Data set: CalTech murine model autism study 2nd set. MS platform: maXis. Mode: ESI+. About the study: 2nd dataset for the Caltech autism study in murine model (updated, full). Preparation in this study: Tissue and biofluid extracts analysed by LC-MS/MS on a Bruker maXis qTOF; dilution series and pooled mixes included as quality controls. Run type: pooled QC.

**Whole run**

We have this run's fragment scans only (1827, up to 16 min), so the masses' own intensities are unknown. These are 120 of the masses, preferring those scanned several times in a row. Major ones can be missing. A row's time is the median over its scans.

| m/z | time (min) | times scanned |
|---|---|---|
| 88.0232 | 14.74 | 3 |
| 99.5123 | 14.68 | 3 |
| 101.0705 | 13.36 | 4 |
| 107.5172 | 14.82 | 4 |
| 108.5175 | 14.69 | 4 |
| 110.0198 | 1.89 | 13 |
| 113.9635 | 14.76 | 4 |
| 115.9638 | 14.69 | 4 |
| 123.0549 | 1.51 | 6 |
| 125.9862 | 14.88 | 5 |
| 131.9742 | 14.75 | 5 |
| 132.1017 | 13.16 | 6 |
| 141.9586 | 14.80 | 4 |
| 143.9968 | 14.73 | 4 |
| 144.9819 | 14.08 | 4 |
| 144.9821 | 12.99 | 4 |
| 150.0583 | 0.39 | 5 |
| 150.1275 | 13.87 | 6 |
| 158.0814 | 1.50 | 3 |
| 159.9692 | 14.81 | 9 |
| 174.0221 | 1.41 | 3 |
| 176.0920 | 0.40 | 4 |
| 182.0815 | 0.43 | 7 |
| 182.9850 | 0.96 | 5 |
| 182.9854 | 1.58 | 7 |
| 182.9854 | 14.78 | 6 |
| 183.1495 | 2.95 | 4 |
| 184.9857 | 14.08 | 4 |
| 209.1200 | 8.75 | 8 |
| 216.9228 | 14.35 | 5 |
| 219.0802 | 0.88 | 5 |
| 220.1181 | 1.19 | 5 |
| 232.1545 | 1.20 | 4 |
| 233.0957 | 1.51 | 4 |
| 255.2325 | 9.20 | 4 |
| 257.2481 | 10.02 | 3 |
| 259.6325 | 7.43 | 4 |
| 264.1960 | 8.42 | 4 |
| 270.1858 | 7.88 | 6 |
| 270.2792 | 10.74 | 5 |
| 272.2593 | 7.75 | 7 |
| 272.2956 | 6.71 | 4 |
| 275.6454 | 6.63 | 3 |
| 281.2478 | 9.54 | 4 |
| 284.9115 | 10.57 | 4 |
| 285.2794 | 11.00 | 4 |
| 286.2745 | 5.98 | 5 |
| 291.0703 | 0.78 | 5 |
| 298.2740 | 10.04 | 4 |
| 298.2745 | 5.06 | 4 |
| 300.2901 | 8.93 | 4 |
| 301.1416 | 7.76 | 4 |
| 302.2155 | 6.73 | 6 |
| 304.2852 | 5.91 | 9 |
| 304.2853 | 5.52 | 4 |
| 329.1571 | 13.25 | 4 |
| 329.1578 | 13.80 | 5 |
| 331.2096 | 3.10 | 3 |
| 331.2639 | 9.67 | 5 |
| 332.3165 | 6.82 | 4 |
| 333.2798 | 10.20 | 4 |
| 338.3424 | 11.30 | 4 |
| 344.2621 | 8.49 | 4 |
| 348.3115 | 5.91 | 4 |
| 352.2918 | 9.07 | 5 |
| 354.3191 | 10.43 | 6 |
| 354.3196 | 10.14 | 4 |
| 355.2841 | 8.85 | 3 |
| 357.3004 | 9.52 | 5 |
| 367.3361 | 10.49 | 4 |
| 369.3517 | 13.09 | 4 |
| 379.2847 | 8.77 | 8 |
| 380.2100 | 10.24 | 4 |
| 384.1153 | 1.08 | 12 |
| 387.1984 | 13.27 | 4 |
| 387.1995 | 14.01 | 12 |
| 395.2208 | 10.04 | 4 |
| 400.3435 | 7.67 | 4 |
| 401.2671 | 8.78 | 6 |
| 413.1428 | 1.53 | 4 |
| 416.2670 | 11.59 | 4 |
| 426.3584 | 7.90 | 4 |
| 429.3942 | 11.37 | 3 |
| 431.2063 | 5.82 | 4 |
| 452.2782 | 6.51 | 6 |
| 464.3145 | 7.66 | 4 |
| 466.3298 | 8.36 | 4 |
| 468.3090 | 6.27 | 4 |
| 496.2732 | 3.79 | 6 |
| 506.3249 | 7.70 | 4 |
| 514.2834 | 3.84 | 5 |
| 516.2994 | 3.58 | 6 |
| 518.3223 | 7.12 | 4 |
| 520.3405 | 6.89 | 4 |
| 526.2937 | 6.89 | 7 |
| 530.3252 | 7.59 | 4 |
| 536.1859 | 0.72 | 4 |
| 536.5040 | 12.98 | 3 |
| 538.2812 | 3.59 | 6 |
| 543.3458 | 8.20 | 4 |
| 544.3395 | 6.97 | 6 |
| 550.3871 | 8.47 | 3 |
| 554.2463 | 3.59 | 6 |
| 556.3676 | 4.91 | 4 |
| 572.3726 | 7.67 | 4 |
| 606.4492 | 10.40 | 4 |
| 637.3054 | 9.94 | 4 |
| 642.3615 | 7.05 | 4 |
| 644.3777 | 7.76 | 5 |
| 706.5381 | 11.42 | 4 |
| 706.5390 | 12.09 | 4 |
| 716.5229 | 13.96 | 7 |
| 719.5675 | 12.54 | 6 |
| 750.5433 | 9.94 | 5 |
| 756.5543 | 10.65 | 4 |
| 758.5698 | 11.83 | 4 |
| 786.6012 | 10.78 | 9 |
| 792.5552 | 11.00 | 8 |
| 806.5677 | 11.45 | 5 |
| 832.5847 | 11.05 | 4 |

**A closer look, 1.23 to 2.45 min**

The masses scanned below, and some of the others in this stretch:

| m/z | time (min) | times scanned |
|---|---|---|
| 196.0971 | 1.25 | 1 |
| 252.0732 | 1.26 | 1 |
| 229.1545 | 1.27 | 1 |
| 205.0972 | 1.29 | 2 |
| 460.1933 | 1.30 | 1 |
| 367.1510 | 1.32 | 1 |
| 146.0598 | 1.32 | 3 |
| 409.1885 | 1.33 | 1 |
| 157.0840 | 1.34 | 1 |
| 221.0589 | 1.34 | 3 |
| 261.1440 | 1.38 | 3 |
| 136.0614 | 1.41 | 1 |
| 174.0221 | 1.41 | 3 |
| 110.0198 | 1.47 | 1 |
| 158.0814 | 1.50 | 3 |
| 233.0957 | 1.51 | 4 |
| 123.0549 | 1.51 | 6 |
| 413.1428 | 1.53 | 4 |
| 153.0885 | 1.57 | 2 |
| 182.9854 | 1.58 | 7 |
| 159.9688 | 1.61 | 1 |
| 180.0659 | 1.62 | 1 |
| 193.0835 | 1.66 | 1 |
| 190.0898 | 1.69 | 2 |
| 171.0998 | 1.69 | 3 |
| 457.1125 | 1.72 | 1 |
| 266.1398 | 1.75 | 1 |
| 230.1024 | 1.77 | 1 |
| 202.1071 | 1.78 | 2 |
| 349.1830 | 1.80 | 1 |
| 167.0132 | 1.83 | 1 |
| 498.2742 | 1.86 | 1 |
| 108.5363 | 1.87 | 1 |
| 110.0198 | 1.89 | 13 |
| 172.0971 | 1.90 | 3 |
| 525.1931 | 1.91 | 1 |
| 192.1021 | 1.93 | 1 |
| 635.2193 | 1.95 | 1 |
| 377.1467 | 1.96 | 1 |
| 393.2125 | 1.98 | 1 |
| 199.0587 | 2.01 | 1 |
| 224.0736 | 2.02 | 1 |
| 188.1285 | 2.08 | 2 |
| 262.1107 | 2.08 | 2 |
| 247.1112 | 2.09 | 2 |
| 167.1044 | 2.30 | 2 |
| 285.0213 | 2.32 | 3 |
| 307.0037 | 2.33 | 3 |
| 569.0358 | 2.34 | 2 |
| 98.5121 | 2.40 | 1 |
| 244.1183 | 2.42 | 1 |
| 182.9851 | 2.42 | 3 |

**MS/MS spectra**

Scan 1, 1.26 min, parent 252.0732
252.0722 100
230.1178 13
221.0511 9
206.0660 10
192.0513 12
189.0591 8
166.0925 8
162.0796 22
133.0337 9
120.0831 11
The ion is C9H10N5O4+. May be an in-source fragment.

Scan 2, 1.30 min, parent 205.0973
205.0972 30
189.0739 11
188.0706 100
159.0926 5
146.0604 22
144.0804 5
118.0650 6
Neutral formula C11H12N2O2 ([M+H]+); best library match Tryptophan, SMILES NC(Cc1c[nH]c2ccccc12)C(=O)O. The isomer O=C(O)CNCc1c[nH]c2ccccc12 fits about as well. Belongs to Organoheterocyclic compounds > Indoles and derivatives.
Peak assignments:
205.0972 precursor
188.0706 C11H10NO2+
159.0926 C10H11N2+
146.0604 C9H8NO+
144.0804 C10H10N+
118.0650 C8H8N+

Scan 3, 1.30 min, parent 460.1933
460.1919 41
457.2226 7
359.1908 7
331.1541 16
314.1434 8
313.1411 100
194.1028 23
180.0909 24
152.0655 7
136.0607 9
Tentatively 5-methyltetrahydrofolic acid, CN1c2c(nc(N)[nH]c2=O)NCC1CNc1ccc(C(=O)NC(CCC(=O)O)C(=O)O)cc1 (C20H25N7O6, [M+H]+). Class: Pteridines and derivatives.
Chance of each structure for C20H25N7O6 [M+H]+:
5-methyltetrahydrofolic acid, CN1c2c(nc(N)[nH]c2=O)NCC1CNc1ccc(C(=O)NC(CCC(=O)O)C(=O)O)cc1: 56%
Nc1nc2c(c(=O)[nH]1)NC(CCNc1ccc(C(=O)NC(CCC(=O)O)C(=O)O)cc1)CN2: 15%
something else: 29%
Peak assignments:
460.1919 precursor
136.0607 C4H10NO4+

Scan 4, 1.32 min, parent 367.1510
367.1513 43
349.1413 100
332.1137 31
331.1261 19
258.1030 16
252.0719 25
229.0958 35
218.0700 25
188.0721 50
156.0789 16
[M+H]+ of C17H22N2O7; probably 1-beta-D-Glucopyranosyl-L-tryptophan, NC(Cc1cn(C2OC(CO)C(O)C(O)C2O)c2ccccc12)C(=O)O or a near isomer. This scan alone may not settle the call.
Chance of each structure for C17H22N2O7 [M+H]+:
1-beta-D-Glucopyranosyl-L-tryptophan, NC(Cc1cn(C2OC(CO)C(O)C(O)C2O)c2ccccc12)C(=O)O: 41%
Tryptophan 2-C-mannoside, NC(Cc1c(C2OC(CO)C(O)C(O)C2O)[nH]c2ccccc12)C(=O)O: 8%
NC(Cc1c[nH]c2ccccc12)C(=O)OC1C(O)OC(CO)C(O)C1O: 3%
something else: 48%
Peak assignments:
367.1513 precursor
349.1413 C17H21N2O6+
332.1137 C17H18NO6+
229.0958 C10H15NO5+•

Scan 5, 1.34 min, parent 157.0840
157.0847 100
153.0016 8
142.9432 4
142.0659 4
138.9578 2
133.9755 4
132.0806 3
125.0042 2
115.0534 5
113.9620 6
No confident formula. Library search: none.

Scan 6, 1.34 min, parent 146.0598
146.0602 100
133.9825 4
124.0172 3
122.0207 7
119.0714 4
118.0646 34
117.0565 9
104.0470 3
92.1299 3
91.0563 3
The ion is C9H8NO+. This scan alone may not settle the call.
Peak assignments:
146.0602 precursor
118.0646 C8H8N+
117.0565 C8H7N+•

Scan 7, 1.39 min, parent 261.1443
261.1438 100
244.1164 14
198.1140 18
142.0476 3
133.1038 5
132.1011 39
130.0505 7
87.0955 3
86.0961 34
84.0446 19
[M+H]+ of C11H20N2O5; a weak lead is gamma-Glutamylleucine, CC(C)CC(NC(=O)CCC(N)C(=O)O)C(=O)O or something close to it. Class: Carboxylic acids and derivatives. This scan alone may not settle the call.
Chance of each structure for C11H20N2O5 [M+H]+:
gamma-Glutamylleucine, CC(C)CC(NC(=O)CCC(N)C(=O)O)C(=O)O: 35%
gamma-Glu-Ile, CCC(C)C(NC(=O)CCC(N)C(=O)O)C(=O)O: 22%
Glu-Leu, CC(C)CC(NC(=O)C(N)CCC(=O)O)C(=O)O: 5%
2-[[(4S)-4-amino-4-carboxybutanoyl]amino]hexanoic acid, CCCCC(NC(=O)CCC(N)C(=O)O)C(=O)O: 3%
something else: 35%
Peak assignments:
261.1438 precursor
132.1011 C6H14NO2+
130.0505 C5H8NO3+
86.0961 C5H12N+
84.0446 C4H6NO+

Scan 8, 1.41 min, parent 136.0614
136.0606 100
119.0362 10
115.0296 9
Best ion formula, uncertain: C5H6N5+. May be an in-source fragment.
Peak assignments:
136.0606 precursor
119.0362 C5H3N4+

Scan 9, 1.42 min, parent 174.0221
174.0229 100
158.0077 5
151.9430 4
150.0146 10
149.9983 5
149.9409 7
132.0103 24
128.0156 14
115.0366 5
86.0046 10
The ion is C6H8NO3S+. This scan alone may not settle the call.

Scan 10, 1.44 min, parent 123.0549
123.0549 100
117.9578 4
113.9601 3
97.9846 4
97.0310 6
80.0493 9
Best ion formula, uncertain: C6H7N2O+.

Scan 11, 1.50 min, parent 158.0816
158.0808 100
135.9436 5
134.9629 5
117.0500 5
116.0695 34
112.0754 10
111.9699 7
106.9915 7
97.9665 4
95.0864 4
C7H12NO3+; most likely C7H11NO3 as [M+H]+. No structure assigned.

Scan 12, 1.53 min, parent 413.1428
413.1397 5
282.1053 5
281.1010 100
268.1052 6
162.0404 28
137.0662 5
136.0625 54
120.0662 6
Tentative: N6-Threonylcarbamoyladenosine (C15H20N6O8, [M+H]+), CC(O)C(NC(=O)Nc1ncnc2c1ncn2C1OC(CO)C(O)C1O)C(=O)O, or a close isomer.
Peak assignments:
136.0625 C5H6N5+
120.0662 C4H10NO3+

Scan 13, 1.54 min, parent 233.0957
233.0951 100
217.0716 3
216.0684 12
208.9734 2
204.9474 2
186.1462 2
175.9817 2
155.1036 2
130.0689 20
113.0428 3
The ion is C9H17N2O3S+.
Peak assignments:
233.0951 precursor
216.0684 C9H14NO3S+
130.0689 C6H12NS+
113.0428 C6H9S+

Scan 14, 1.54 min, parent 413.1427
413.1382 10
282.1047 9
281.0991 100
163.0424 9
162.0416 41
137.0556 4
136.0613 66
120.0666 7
Formula C15H20N6O8, ion [M+H]+. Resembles N6-Threonylcarbamoyladenosine (CC(O)C(NC(=O)Nc1ncnc2c1ncn2C1OC(CO)C(O)C1O)C(=O)O) but not peak for peak; possibly an isomer.
Peak assignments:
413.1382 precursor
281.0991 C10H13N6O4+
162.0416 C6H4N5O+

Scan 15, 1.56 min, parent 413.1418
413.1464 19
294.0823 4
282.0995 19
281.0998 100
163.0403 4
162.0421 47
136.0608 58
Tentatively N6-Threonylcarbamoyladenosine, CC(O)C(NC(=O)Nc1ncnc2c1ncn2C1OC(CO)C(O)C1O)C(=O)O (C15H20N6O8, [M+H]+).
Chance of each structure for C15H20N6O8 [M+H]+:
N6-Threonylcarbamoyladenosine, CC(O)C(NC(=O)Nc1ncnc2c1ncn2C1OC(CO)C(O)C1O)C(=O)O: 62%
something else: 38%
Peak assignments:
413.1464 precursor
294.0823 C11H12N5O5+
282.0995 C14H12N5O2+
281.0998 C10H13N6O4+
136.0608 C4H10NO4+

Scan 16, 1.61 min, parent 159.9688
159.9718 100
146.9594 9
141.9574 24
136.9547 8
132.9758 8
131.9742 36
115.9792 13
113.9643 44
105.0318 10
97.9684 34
Reads as inorganic or metal-containing ion.

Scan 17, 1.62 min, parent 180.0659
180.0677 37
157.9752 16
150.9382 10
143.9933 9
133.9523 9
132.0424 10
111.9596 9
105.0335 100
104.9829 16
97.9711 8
The ion is C9H10NO3+.
Peak assignments:
180.0677 precursor
105.0335 C7H5O+

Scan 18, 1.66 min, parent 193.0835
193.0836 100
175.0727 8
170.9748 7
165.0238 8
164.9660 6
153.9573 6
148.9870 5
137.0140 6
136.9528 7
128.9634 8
Best ion formula, uncertain: C9H14NaO3+. Another ion of the same compound would help confirm this.

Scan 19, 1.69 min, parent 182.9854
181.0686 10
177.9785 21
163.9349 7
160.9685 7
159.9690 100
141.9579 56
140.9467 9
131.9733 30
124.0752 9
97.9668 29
Reads as inorganic or metal-containing ion.

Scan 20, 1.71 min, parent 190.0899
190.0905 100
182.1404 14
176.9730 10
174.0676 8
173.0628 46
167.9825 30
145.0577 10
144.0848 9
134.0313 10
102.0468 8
The ion is C8H16NO2S+. This scan alone may not settle the call.

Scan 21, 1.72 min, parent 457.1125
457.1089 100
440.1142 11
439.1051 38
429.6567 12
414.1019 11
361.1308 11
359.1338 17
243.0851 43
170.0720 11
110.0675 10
Tentative formulas, best first: C22H19F2N4O3S+, score 0.25; C20H21F3N2O5P+, score 0.21. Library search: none.

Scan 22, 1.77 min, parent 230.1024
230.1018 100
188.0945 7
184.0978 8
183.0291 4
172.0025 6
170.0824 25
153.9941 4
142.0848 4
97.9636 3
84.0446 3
Best ion formula, uncertain: C10H16NO5+. This scan alone may not settle the call.

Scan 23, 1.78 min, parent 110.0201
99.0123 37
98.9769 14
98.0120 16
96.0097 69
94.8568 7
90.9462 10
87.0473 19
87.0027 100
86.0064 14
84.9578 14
Reads as inorganic or metal-containing ion. This scan alone may not settle the call.

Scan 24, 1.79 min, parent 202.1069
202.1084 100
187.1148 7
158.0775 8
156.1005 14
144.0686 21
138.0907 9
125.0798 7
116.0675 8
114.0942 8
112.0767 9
The ion is C9H16NO4+. This scan alone may not settle the call.

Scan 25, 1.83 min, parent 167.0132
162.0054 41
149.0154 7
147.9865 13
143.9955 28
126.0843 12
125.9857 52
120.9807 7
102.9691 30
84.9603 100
Reads as inorganic or metal-containing ion.

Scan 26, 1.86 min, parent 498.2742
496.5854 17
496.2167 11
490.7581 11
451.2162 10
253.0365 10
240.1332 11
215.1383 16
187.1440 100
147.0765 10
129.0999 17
Low-mass fragments fit 147.0765 C5H11N2O3+. No confident formula. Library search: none.

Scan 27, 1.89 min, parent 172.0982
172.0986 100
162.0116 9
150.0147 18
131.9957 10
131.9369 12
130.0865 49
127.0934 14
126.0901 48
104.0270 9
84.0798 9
Low-mass fragments fit 130.0865 C6H12NO2+. No confident formula. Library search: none.

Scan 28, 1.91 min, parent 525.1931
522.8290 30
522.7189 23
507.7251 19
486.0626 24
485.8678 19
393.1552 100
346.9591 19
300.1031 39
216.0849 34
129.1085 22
Best ion formula, uncertain: C21H29N6O10+. This scan alone may not settle the call.

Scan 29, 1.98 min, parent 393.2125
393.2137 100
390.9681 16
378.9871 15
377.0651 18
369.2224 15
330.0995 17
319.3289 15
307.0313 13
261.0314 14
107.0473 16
Best ion formula, uncertain: C19H29N4O5+. This scan alone may not settle the call.

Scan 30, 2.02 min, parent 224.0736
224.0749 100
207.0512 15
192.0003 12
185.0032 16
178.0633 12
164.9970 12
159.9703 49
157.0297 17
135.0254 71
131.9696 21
The ion is C11H14NO2S+. This scan alone may not settle the call. Some main peaks are unassigned, so the spectrum may be mixed.

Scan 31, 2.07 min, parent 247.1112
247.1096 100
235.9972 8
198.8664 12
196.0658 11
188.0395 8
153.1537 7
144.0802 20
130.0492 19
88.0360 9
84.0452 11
Low-mass fragments fit 130.0492 C5H8NO3+, 84.0452 C4H6NO+. Possible markers: 84.0452 (glutamate or glutamine fragment). No confident formula. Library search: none.

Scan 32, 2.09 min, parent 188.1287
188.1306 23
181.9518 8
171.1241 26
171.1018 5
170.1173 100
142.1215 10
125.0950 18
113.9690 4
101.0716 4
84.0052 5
The ion is C9H18NO3+. This scan alone may not settle the call.
Peak assignments:
171.1018 C9H15O3+
170.1173 C9H16NO2+

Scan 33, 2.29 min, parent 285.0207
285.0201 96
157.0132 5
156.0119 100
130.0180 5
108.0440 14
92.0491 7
Tentatively Sulfachloropyridazine, Nc1ccc(S(=O)(=O)Nc2ccc(Cl)nn2)cc1 (C10H9ClN4O2S, [M+H]+). Class: Benzene and substituted derivatives. This scan alone may not settle the call.
Chance of each structure for C10H9ClN4O2S [M+H]+:
Sulfachloropyridazine, Nc1ccc(S(=O)(=O)Nc2ccc(Cl)nn2)cc1: 52%
Sulfaclozine, Nc1ccc(S(=O)(=O)Nc2cncc(Cl)n2)cc1: 32%
sulfachlorpyrazine, Nc1ccc(S(=O)(=O)Nc2cnc(Cl)cn2)cc1: 4%
something else: 12%
Peak assignments:
285.0201 precursor
156.0119 C6H6NO2S+
108.0440 C6H6NO+
92.0491 C6H6N+

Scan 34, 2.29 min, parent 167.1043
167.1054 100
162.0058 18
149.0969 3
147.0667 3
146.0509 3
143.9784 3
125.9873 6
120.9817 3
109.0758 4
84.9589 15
Low-mass fragments fit 109.0758 C6H9N2+. No confident formula. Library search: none.

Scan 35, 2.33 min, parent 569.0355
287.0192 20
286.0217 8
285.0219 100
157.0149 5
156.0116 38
Appears at about the same time as scan 33, and the two masses fit one molecule, C10H9ClN4O2S, as [M+H]+ there and [2M+H]+ here. So this ion is probably C20H19Cl2N8O4S2+.

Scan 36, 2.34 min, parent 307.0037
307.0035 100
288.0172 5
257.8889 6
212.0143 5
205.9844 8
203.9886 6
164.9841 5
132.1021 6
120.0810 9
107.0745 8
Appears at about the same time as scan 33, and the two masses fit one molecule, C10H9ClN4O2S, as [M+H]+ there and [M+Na]+ here. So this ion is probably C10H9ClN4NaO2S+.

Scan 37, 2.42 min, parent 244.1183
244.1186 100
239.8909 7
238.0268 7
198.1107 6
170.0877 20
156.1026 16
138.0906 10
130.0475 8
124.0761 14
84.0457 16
Best ion formula, uncertain: C11H18NO5+. Another ion of the same compound would help confirm this.

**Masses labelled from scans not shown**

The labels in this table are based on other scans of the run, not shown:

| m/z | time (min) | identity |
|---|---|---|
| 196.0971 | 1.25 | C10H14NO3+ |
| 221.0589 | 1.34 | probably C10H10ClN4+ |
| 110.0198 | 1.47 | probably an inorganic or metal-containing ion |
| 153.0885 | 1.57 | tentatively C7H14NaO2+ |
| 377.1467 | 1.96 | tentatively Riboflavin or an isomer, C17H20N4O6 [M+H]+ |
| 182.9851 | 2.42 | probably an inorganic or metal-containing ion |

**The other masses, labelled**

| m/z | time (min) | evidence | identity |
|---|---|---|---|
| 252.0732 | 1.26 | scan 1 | probably C9H10N5O4+ |
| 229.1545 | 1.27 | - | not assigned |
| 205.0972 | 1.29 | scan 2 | putatively Tryptophan or an isomer, C11H12N2O2 [M+H]+ |
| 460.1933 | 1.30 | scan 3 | tentatively 5-methyltetrahydrofolic acid, C20H25N7O6 [M+H]+ |
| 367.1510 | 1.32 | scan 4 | likely 1-beta-D-Glucopyranosyl-L-tryptophan or an isomer, C17H22N2O7 [M+H]+ |
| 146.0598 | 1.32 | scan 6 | probably C9H8NO+ |
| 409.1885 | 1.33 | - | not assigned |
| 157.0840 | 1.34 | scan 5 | not assigned |
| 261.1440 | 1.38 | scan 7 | tentatively gamma-Glutamylleucine or an isomer, C11H20N2O5 [M+H]+ |
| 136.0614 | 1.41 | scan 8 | tentatively C5H6N5+ |
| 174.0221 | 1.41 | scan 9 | probably C6H8NO3S+ |
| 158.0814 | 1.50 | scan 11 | probably C7H11NO3 [M+H]+ |
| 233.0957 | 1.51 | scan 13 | C9H17N2O3S+ |
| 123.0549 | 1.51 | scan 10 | tentatively C6H7N2O+ |
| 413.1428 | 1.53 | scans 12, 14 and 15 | tentatively N6-Threonylcarbamoyladenosine or an isomer, C15H20N6O8 [M+H]+ |
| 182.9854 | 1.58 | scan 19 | probably an inorganic or metal-containing ion |
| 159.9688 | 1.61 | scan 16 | probably an inorganic or metal-containing ion |
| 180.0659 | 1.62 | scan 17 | C9H10NO3+ |
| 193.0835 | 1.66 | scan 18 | tentatively C9H14NaO3+ |
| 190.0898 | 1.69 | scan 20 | probably C8H16NO2S+ |
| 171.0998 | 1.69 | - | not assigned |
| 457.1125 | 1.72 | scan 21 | not assigned |
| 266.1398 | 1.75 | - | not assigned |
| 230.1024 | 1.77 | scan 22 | tentatively C10H16NO5+ |
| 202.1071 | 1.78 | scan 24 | probably C9H16NO4+ |
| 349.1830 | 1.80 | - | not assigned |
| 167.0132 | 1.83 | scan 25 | probably an inorganic or metal-containing ion |
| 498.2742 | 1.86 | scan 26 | not assigned |
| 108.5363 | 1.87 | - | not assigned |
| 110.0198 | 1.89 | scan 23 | probably an inorganic or metal-containing ion |
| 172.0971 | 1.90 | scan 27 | not assigned |
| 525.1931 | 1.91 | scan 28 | tentatively C21H29N6O10+ |
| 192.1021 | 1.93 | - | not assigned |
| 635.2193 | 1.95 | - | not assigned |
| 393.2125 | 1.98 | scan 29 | tentatively C19H29N4O5+ |
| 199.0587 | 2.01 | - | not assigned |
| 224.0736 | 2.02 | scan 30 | probably C11H14NO2S+ (the spectrum may be mixed) |
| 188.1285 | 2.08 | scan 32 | probably C9H18NO3+ |
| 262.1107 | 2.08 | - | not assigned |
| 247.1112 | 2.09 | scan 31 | not assigned |
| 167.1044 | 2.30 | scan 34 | not assigned |
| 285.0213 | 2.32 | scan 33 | tentatively Sulfachloropyridazine, C10H9ClN4O2S [M+H]+, often an added standard |
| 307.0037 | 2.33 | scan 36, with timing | probably [M+Na]+ of the molecule that gives 285.0213 (tentatively Sulfachloropyridazine), often an added standard |
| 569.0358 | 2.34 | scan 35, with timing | probably [2M+H]+ of the molecule that gives 285.0213 (tentatively Sulfachloropyridazine), often an added standard |
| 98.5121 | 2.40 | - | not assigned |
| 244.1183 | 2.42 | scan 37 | tentatively C11H18NO5+ |

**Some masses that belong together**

- At 2.32 min, 3 masses probably come from one molecule, tentatively Sulfachloropyridazine (C10H9ClN4O2S), often an added standard: 285.0213 [M+H]+, 307.0037 [M+Na]+ and 569.0358 [2M+H]+.